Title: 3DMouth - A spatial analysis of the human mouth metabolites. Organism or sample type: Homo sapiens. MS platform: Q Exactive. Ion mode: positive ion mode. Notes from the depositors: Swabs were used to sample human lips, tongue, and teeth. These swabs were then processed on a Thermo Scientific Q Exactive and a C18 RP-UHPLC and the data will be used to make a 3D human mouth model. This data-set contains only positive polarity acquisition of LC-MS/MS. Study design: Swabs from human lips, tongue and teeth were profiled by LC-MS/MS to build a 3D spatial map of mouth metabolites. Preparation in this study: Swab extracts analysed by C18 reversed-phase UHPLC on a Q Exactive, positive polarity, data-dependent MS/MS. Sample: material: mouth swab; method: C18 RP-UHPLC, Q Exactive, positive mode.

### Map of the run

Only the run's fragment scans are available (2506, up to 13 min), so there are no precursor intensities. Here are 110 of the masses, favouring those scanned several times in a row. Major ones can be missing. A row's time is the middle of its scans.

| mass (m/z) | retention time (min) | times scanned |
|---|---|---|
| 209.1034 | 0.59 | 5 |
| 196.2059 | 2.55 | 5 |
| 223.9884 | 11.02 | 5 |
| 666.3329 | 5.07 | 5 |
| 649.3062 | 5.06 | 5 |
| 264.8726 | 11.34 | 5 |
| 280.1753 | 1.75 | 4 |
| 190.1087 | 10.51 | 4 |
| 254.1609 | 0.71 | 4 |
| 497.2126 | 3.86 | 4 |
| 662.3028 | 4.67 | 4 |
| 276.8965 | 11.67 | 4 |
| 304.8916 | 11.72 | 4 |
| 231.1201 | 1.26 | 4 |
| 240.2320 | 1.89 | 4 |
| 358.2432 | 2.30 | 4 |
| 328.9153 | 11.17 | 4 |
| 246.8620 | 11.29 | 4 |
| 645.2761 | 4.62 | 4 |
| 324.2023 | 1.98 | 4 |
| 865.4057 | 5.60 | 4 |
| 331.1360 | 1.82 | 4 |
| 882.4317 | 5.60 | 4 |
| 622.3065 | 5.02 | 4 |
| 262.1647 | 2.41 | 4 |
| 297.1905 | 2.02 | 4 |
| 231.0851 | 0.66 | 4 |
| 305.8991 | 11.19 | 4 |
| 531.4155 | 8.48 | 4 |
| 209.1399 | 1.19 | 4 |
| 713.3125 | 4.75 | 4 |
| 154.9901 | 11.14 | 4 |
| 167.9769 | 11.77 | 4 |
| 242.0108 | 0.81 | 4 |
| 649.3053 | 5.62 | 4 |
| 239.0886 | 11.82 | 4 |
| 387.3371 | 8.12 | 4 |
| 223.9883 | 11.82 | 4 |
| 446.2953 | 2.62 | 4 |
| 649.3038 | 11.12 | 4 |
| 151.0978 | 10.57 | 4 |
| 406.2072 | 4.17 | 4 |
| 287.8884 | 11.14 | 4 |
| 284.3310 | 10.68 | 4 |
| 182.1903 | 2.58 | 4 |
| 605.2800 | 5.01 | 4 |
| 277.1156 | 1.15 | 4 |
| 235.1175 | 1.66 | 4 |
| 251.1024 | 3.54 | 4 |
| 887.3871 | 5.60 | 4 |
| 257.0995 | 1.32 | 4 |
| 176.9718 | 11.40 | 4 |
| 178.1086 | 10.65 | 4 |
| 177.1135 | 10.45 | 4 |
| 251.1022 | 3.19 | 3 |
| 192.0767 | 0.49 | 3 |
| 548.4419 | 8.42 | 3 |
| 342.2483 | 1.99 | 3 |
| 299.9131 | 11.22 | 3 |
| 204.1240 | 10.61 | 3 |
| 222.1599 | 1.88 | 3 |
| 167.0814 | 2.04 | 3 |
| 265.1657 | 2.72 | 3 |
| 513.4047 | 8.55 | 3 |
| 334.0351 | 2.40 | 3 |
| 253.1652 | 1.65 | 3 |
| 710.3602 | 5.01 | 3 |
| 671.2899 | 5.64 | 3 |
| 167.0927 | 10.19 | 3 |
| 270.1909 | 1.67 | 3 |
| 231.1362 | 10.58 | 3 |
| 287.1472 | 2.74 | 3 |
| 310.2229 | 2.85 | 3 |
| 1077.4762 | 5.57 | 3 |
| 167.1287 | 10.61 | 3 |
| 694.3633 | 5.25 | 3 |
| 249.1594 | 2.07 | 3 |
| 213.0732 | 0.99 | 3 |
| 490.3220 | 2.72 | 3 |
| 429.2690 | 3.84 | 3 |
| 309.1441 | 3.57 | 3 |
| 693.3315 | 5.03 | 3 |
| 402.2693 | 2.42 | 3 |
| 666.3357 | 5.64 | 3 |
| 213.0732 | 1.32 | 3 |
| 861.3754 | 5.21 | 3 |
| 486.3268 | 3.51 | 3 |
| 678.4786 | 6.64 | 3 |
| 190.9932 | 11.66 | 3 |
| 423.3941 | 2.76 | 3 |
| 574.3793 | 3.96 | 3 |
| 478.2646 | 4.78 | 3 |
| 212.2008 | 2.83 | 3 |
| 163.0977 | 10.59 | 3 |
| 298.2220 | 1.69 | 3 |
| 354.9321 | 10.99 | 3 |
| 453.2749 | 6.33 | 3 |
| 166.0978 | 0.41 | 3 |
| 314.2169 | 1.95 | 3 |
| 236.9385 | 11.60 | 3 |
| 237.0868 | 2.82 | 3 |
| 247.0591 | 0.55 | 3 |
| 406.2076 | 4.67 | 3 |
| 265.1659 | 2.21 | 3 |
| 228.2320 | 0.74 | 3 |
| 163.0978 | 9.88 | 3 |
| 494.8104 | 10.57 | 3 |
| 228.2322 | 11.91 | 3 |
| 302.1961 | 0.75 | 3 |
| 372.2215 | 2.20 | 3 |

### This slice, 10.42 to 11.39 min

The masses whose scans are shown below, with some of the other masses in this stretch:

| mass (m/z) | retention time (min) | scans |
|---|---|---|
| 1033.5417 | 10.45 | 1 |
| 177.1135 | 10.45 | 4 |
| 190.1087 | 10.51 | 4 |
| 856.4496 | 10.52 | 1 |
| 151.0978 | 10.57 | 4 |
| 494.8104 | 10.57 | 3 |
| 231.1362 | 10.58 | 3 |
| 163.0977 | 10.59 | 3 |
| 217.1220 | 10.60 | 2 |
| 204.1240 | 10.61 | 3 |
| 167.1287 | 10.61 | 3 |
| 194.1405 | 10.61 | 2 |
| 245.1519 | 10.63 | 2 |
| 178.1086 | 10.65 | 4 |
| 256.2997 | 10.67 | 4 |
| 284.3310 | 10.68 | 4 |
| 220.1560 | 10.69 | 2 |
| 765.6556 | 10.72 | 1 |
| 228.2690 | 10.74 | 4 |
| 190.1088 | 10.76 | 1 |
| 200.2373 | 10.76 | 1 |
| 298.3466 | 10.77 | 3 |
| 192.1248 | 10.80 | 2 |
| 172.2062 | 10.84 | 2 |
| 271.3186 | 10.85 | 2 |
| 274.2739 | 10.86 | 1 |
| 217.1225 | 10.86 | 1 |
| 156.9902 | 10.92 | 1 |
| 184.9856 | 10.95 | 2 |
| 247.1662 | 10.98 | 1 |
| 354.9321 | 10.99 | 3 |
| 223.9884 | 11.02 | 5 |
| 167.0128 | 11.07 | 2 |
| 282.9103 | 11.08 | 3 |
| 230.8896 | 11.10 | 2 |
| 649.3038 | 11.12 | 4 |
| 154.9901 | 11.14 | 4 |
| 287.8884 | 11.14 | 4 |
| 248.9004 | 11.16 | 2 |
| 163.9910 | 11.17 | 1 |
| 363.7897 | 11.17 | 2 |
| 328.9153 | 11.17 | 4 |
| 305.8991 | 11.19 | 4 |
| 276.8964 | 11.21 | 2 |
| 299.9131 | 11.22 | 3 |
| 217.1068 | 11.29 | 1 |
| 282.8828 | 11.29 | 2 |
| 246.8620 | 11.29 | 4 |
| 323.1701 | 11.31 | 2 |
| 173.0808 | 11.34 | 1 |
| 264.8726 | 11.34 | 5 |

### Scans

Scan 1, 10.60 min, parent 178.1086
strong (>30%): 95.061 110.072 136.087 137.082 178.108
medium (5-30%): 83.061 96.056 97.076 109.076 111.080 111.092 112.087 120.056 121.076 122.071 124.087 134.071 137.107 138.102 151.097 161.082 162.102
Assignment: The ion is C8H12N5+. (p = 1.00).
Peak formulas, by exact mass:
  m/z 83.061 C4H7N2+
  m/z 95.061 C5H7N2+
  m/z 96.056 C4H6N3+
  m/z 97.076 C5H9N2+
  m/z 109.076 C6H9N2+
  m/z 110.072 C5H8N3+
  m/z 111.092 C6H11N2+
  m/z 112.087 C5H10N3+
  m/z 120.056 C6H6N3+
  m/z 121.076 C7H9N2+
  m/z 122.071 C6H8N3+
  m/z 124.087 C6H10N3+
  m/z 134.071 C7H8N3+
  m/z 136.087 C7H10N3+
  m/z 137.082 C6H9N4+
  m/z 138.102 C7H12N3+
  m/z 151.097 C7H11N4+
  m/z 161.082 C8H9N4+
  m/z 178.108 C8H12N5+ (precursor)

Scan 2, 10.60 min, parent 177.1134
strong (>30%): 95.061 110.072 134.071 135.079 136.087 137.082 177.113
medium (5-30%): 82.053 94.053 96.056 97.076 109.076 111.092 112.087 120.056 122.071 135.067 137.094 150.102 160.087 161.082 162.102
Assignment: The ion is C9H13N4+. (p = 0.99).
Peak formulas, by exact mass:
  m/z 95.061 C5H7N2+
  m/z 96.056 C4H6N3+
  m/z 97.076 C5H9N2+
  m/z 109.076 C6H9N2+
  m/z 110.072 C5H8N3+
  m/z 111.092 C6H11N2+
  m/z 112.087 C5H10N3+
  m/z 120.056 C6H6N3+
  m/z 122.071 C6H8N3+
  m/z 134.071 C7H8N3+
  m/z 135.067 C6H7N4+
  m/z 136.087 C7H10N3+
  m/z 137.082 C6H9N4+
  m/z 150.102 C8H12N3+
  m/z 160.087 C9H10N3+
  m/z 161.082 C8H9N4+
  m/z 177.113 C9H13N4+ (precursor)

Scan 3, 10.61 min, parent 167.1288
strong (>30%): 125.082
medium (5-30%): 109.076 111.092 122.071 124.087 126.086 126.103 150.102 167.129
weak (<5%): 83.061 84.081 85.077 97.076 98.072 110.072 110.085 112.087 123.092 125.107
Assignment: Ion C8H15N4+, likely [M+H]+ of C8H14N4; structure open. (p = 0.89).
Peak formulas, by exact mass:
  m/z 97.076 C5H9N2+
  m/z 109.076 C6H9N2+
  m/z 110.072 C5H8N3+
  m/z 111.092 C6H11N2+
  m/z 112.087 C5H10N3+
  m/z 122.071 C6H8N3+
  m/z 124.087 C6H10N3+
  m/z 125.082 C5H9N4+
  m/z 126.103 C6H12N3+
  m/z 150.102 C8H12N3+
  m/z 167.129 C8H15N4+ (precursor)

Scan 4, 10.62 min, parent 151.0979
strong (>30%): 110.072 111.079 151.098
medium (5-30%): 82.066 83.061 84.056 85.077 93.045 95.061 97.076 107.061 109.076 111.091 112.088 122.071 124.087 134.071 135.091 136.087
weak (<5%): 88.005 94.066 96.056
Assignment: The ion is C7H11N4+. (p = 0.99).
Peak formulas, by exact mass:
  m/z 82.066 C5H8N+
  m/z 83.061 C4H7N2+
  m/z 84.056 C3H6N3+
  m/z 85.077 C4H9N2+
  m/z 93.045 C5H5N2+
  m/z 94.066 C6H8N+
  m/z 95.061 C5H7N2+
  m/z 97.076 C5H9N2+
  m/z 107.061 C6H7N2+
  m/z 109.076 C6H9N2+
  m/z 110.072 C5H8N3+
  m/z 111.091 C6H11N2+
  m/z 112.088 C5H10N3+
  m/z 122.071 C6H8N3+
  m/z 124.087 C6H10N3+
  m/z 134.071 C7H8N3+
  m/z 151.098 C7H11N4+ (precursor)

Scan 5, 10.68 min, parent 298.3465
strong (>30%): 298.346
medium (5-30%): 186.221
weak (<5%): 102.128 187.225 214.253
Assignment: The ion is C20H44N+. (p = 0.97). Likely class: Organonitrogen compounds.
Peak formulas, by exact mass:
  m/z 102.128 C6H16N+
  m/z 186.221 C12H28N+
  m/z 298.346 C20H44N+ (precursor)

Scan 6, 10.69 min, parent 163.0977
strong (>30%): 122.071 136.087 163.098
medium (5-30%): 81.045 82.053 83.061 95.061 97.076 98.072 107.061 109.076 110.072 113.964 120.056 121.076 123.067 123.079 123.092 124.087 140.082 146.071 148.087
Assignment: The ion is C8H11N4+. (p = 1.00).
Peak formulas, by exact mass:
  m/z 81.045 C4H5N2+
  m/z 83.061 C4H7N2+
  m/z 95.061 C5H7N2+
  m/z 97.076 C5H9N2+
  m/z 98.072 C4H8N3+
  m/z 107.061 C6H7N2+
  m/z 109.076 C6H9N2+
  m/z 110.072 C5H8N3+
  m/z 120.056 C6H6N3+
  m/z 121.076 C7H9N2+
  m/z 122.071 C6H8N3+
  m/z 123.067 C5H7N4+
  m/z 123.092 C7H11N2+
  m/z 124.087 C6H10N3+
  m/z 136.087 C7H10N3+
  m/z 146.071 C8H8N3+
  m/z 163.098 C8H11N4+ (precursor)

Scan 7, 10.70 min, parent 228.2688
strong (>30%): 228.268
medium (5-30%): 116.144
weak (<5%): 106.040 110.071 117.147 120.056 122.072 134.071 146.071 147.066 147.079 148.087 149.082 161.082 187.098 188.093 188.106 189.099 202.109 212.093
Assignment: The ion is C15H34N+. (p = 0.96). Likely class: Organonitrogen compounds.
Peak formulas, by exact mass:
  m/z 116.144 C7H18N+
  m/z 228.268 C15H34N+ (precursor)

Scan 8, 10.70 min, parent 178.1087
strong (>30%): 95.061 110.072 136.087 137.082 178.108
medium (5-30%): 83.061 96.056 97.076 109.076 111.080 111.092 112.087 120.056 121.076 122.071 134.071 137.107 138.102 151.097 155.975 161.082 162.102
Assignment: The ion is C8H12N5+. (p = 1.00).
Peak formulas, by exact mass:
  m/z 83.061 C4H7N2+
  m/z 95.061 C5H7N2+
  m/z 96.056 C4H6N3+
  m/z 97.076 C5H9N2+
  m/z 109.076 C6H9N2+
  m/z 110.072 C5H8N3+
  m/z 111.092 C6H11N2+
  m/z 112.087 C5H10N3+
  m/z 120.056 C6H6N3+
  m/z 121.076 C7H9N2+
  m/z 122.071 C6H8N3+
  m/z 134.071 C7H8N3+
  m/z 136.087 C7H10N3+
  m/z 137.082 C6H9N4+
  m/z 138.102 C7H12N3+
  m/z 151.097 C7H11N4+
  m/z 161.082 C8H9N4+
  m/z 178.108 C8H12N5+ (precursor)

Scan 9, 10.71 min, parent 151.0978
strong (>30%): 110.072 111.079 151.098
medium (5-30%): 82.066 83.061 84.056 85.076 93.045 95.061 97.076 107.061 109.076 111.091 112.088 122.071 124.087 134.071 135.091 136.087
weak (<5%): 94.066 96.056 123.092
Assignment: The ion is C7H11N4+. (p = 0.99).
Peak formulas, by exact mass:
  m/z 82.066 C5H8N+
  m/z 83.061 C4H7N2+
  m/z 84.056 C3H6N3+
  m/z 85.076 C4H9N2+
  m/z 93.045 C5H5N2+
  m/z 94.066 C6H8N+
  m/z 95.061 C5H7N2+
  m/z 97.076 C5H9N2+
  m/z 107.061 C6H7N2+
  m/z 109.076 C6H9N2+
  m/z 110.072 C5H8N3+
  m/z 111.091 C6H11N2+
  m/z 112.088 C5H10N3+
  m/z 122.071 C6H8N3+
  m/z 124.087 C6H10N3+
  m/z 134.071 C7H8N3+
  m/z 151.098 C7H11N4+ (precursor)

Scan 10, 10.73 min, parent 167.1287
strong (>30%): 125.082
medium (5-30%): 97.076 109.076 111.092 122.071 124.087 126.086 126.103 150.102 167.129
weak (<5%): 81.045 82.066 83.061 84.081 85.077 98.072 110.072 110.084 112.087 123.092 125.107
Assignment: Ion C8H15N4+, likely [M+H]+ of C8H14N4; structure open. (p = 0.89).
Peak formulas, by exact mass:
  m/z 83.061 C4H7N2+
  m/z 97.076 C5H9N2+
  m/z 98.072 C4H8N3+
  m/z 109.076 C6H9N2+
  m/z 110.072 C5H8N3+
  m/z 111.092 C6H11N2+
  m/z 112.087 C5H10N3+
  m/z 122.071 C6H8N3+
  m/z 124.087 C6H10N3+
  m/z 125.082 C5H9N4+
  m/z 125.107 C7H13N2+
  m/z 126.103 C6H12N3+
  m/z 150.102 C8H12N3+
  m/z 167.129 C8H15N4+ (precursor)

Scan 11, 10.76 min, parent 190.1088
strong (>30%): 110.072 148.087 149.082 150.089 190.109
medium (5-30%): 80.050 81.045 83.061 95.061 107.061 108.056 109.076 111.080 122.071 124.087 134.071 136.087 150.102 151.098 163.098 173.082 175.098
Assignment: The ion is C9H12N5+. (p = 0.97).
Peak formulas, by exact mass:
  m/z 80.050 C5H6N+
  m/z 81.045 C4H5N2+
  m/z 83.061 C4H7N2+
  m/z 95.061 C5H7N2+
  m/z 107.061 C6H7N2+
  m/z 108.056 C5H6N3+
  m/z 109.076 C6H9N2+
  m/z 110.072 C5H8N3+
  m/z 122.071 C6H8N3+
  m/z 124.087 C6H10N3+
  m/z 134.071 C7H8N3+
  m/z 136.087 C7H10N3+
  m/z 148.087 C8H10N3+
  m/z 149.082 C7H9N4+
  m/z 150.102 C8H12N3+
  m/z 151.098 C7H11N4+
  m/z 163.098 C8H11N4+
  m/z 173.082 C9H9N4+
  m/z 190.109 C9H12N5+ (precursor)

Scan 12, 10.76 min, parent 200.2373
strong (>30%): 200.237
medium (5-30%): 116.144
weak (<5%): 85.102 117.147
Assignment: The ion is C13H30N+. (p = 1.00). Likely class: Organonitrogen compounds.
Peak formulas, by exact mass:
  m/z 85.102 C6H13+
  m/z 116.144 C7H18N+
  m/z 200.237 C13H30N+ (precursor)

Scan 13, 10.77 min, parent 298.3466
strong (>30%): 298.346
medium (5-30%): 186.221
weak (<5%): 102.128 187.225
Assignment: The ion is C20H44N+. (p = 0.97).
Peak formulas, by exact mass:
  m/z 102.128 C6H16N+
  m/z 186.221 C12H28N+
  m/z 298.346 C20H44N+ (precursor)

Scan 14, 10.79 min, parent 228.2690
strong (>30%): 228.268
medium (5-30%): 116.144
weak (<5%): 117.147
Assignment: The ion is C15H34N+. (p = 0.98). Likely class: Organonitrogen compounds.
Peak formulas, by exact mass:
  m/z 116.144 C7H18N+
  m/z 228.268 C15H34N+ (precursor)

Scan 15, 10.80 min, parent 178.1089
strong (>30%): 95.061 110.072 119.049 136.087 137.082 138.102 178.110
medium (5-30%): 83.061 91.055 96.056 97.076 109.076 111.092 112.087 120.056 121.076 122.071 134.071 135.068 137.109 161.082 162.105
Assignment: The ion is C8H12N5+. (p = 1.00).
Peak formulas, by exact mass:
  m/z 83.061 C4H7N2+
  m/z 95.061 C5H7N2+
  m/z 96.056 C4H6N3+
  m/z 97.076 C5H9N2+
  m/z 109.076 C6H9N2+
  m/z 110.072 C5H8N3+
  m/z 111.092 C6H11N2+
  m/z 112.087 C5H10N3+
  m/z 120.056 C6H6N3+
  m/z 121.076 C7H9N2+
  m/z 122.071 C6H8N3+
  m/z 134.071 C7H8N3+
  m/z 135.068 C6H7N4+
  m/z 136.087 C7H10N3+
  m/z 137.082 C6H9N4+
  m/z 138.102 C7H12N3+
  m/z 161.082 C8H9N4+
  m/z 178.110 C8H12N5+ (precursor)

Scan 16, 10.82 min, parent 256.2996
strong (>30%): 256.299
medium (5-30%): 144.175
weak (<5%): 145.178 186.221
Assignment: The ion is C17H38N+. (p = 1.00). Likely class: Organonitrogen compounds.
Peak formulas, by exact mass:
  m/z 144.175 C9H22N+
  m/z 186.221 C12H28N+
  m/z 256.299 C17H38N+ (precursor)

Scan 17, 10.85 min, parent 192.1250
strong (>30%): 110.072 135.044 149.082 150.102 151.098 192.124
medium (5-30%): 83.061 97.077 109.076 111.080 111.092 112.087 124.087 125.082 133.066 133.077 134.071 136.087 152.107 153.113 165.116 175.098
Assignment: The ion is C9H14N5+. (p = 0.96).
Peak formulas, by exact mass:
  m/z 83.061 C4H7N2+
  m/z 97.077 C5H9N2+
  m/z 109.076 C6H9N2+
  m/z 110.072 C5H8N3+
  m/z 111.092 C6H11N2+
  m/z 112.087 C5H10N3+
  m/z 124.087 C6H10N3+
  m/z 125.082 C5H9N4+
  m/z 134.071 C7H8N3+
  m/z 136.087 C7H10N3+
  m/z 149.082 C7H9N4+
  m/z 150.102 C8H12N3+
  m/z 151.098 C7H11N4+
  m/z 153.113 C7H13N4+
  m/z 165.116 C8H13N4+
  m/z 175.098 C9H11N4+
  m/z 192.124 C9H14N5+ (precursor)

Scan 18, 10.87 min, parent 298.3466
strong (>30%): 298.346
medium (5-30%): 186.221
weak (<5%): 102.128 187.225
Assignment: The ion is C20H44N+. (p = 0.97). Likely class: Organonitrogen compounds.
Peak formulas, by exact mass:
  m/z 102.128 C6H16N+
  m/z 186.221 C12H28N+
  m/z 298.346 C20H44N+ (precursor)

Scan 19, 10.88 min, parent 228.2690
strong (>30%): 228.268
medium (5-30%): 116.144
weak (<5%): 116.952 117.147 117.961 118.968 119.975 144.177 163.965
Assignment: The ion is C15H34N+. (p = 1.00). Likely class: Organonitrogen compounds.
Peak formulas, by exact mass:
  m/z 116.144 C7H18N+
  m/z 228.268 C15H34N+ (precursor)

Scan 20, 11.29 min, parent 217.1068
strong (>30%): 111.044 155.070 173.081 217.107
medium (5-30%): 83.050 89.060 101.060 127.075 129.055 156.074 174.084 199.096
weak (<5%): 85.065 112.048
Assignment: The ion is C10H17O5+. (p = 0.99).
Peak formulas, by exact mass:
  m/z 83.050 C5H7O+
  m/z 89.060 C4H9O2+
  m/z 101.060 C5H9O2+
  m/z 111.044 C6H7O2+
  m/z 127.075 C7H11O2+
  m/z 129.055 C6H9O3+
  m/z 173.081 C8H13O4+
  m/z 199.096 C10H15O4+
  m/z 217.107 C10H17O5+ (precursor)

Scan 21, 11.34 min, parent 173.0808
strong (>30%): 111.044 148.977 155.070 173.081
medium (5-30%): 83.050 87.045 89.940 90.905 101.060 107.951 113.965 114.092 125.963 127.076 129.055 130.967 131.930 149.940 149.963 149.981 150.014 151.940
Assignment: The ion is C8H13O4+. Possibly formed in the source. (p = 0.99).
Peak formulas, by exact mass:
  m/z 83.050 C5H7O+
  m/z 87.045 C4H7O2+
  m/z 101.060 C5H9O2+
  m/z 111.044 C6H7O2+
  m/z 127.076 C7H11O2+
  m/z 129.055 C6H9O3+
  m/z 173.081 C8H13O4+ (precursor)

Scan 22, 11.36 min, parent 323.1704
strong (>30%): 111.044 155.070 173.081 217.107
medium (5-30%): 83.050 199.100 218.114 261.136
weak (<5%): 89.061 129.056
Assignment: The ion is C14H27O8+. (p = 0.98).
Peak formulas, by exact mass:
  m/z 83.050 C5H7O+
  m/z 111.044 C6H7O2+
  m/z 129.056 C6H9O3+
  m/z 173.081 C8H13O4+
  m/z 217.107 C10H17O5+
  m/z 261.136 C12H21O6+

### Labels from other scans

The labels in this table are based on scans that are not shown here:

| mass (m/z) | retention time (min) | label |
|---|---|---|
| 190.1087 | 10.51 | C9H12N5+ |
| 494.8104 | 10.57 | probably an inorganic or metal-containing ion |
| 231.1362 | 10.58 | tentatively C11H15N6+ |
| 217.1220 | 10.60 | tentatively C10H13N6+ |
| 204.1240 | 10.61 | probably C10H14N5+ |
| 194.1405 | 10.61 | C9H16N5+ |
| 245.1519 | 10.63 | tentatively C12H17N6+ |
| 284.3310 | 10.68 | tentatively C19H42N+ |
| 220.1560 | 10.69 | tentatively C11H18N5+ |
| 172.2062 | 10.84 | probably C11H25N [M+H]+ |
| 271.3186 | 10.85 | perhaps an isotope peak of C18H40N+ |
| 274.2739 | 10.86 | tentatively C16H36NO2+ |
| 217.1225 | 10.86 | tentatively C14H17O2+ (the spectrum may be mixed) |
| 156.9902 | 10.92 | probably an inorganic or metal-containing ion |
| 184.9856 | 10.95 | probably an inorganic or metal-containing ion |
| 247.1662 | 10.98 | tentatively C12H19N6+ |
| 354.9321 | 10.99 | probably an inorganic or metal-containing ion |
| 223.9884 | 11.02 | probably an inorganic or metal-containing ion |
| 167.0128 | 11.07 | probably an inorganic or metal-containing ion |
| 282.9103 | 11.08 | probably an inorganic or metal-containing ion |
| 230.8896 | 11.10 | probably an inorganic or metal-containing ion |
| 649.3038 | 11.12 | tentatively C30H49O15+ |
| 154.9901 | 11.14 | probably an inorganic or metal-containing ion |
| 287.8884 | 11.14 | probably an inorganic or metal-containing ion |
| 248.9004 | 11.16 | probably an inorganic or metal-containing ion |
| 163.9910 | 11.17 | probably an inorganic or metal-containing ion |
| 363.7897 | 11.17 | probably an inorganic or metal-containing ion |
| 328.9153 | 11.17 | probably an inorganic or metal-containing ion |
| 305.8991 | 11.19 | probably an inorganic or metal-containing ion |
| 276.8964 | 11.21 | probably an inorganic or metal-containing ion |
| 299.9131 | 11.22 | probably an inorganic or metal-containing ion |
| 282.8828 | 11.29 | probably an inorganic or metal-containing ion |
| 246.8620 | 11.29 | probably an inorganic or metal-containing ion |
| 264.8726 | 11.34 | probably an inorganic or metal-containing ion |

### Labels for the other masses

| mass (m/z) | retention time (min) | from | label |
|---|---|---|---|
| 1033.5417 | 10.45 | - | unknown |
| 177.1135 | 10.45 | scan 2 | C9H13N4+ |
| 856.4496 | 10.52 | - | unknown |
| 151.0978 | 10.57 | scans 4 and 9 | C7H11N4+ |
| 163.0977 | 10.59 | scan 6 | C8H11N4+ |
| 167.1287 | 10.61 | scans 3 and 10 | probably C8H14N4 [M+H]+ |
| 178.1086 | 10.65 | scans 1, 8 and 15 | C8H12N5+ |
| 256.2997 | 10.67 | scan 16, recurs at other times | C17H38N+ (perhaps background, or a peak's tail) |
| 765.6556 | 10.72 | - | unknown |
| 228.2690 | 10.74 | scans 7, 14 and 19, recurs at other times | C15H34N+ (perhaps background, or a peak's tail) |
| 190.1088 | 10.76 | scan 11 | C9H12N5+ |
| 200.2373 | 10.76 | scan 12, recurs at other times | C13H30N+ (perhaps background, or a peak's tail) |
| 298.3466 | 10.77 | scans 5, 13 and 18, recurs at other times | C20H44N+ (perhaps background, or a peak's tail) |
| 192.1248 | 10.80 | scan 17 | C9H14N5+ |
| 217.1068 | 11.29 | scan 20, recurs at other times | C10H17O5+ (perhaps background, or a peak's tail) |
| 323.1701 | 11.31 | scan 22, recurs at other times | C14H27O8+ (perhaps background, or a peak's tail) |
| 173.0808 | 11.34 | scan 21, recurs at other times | C8H13O4+ (perhaps background, or a peak's tail) |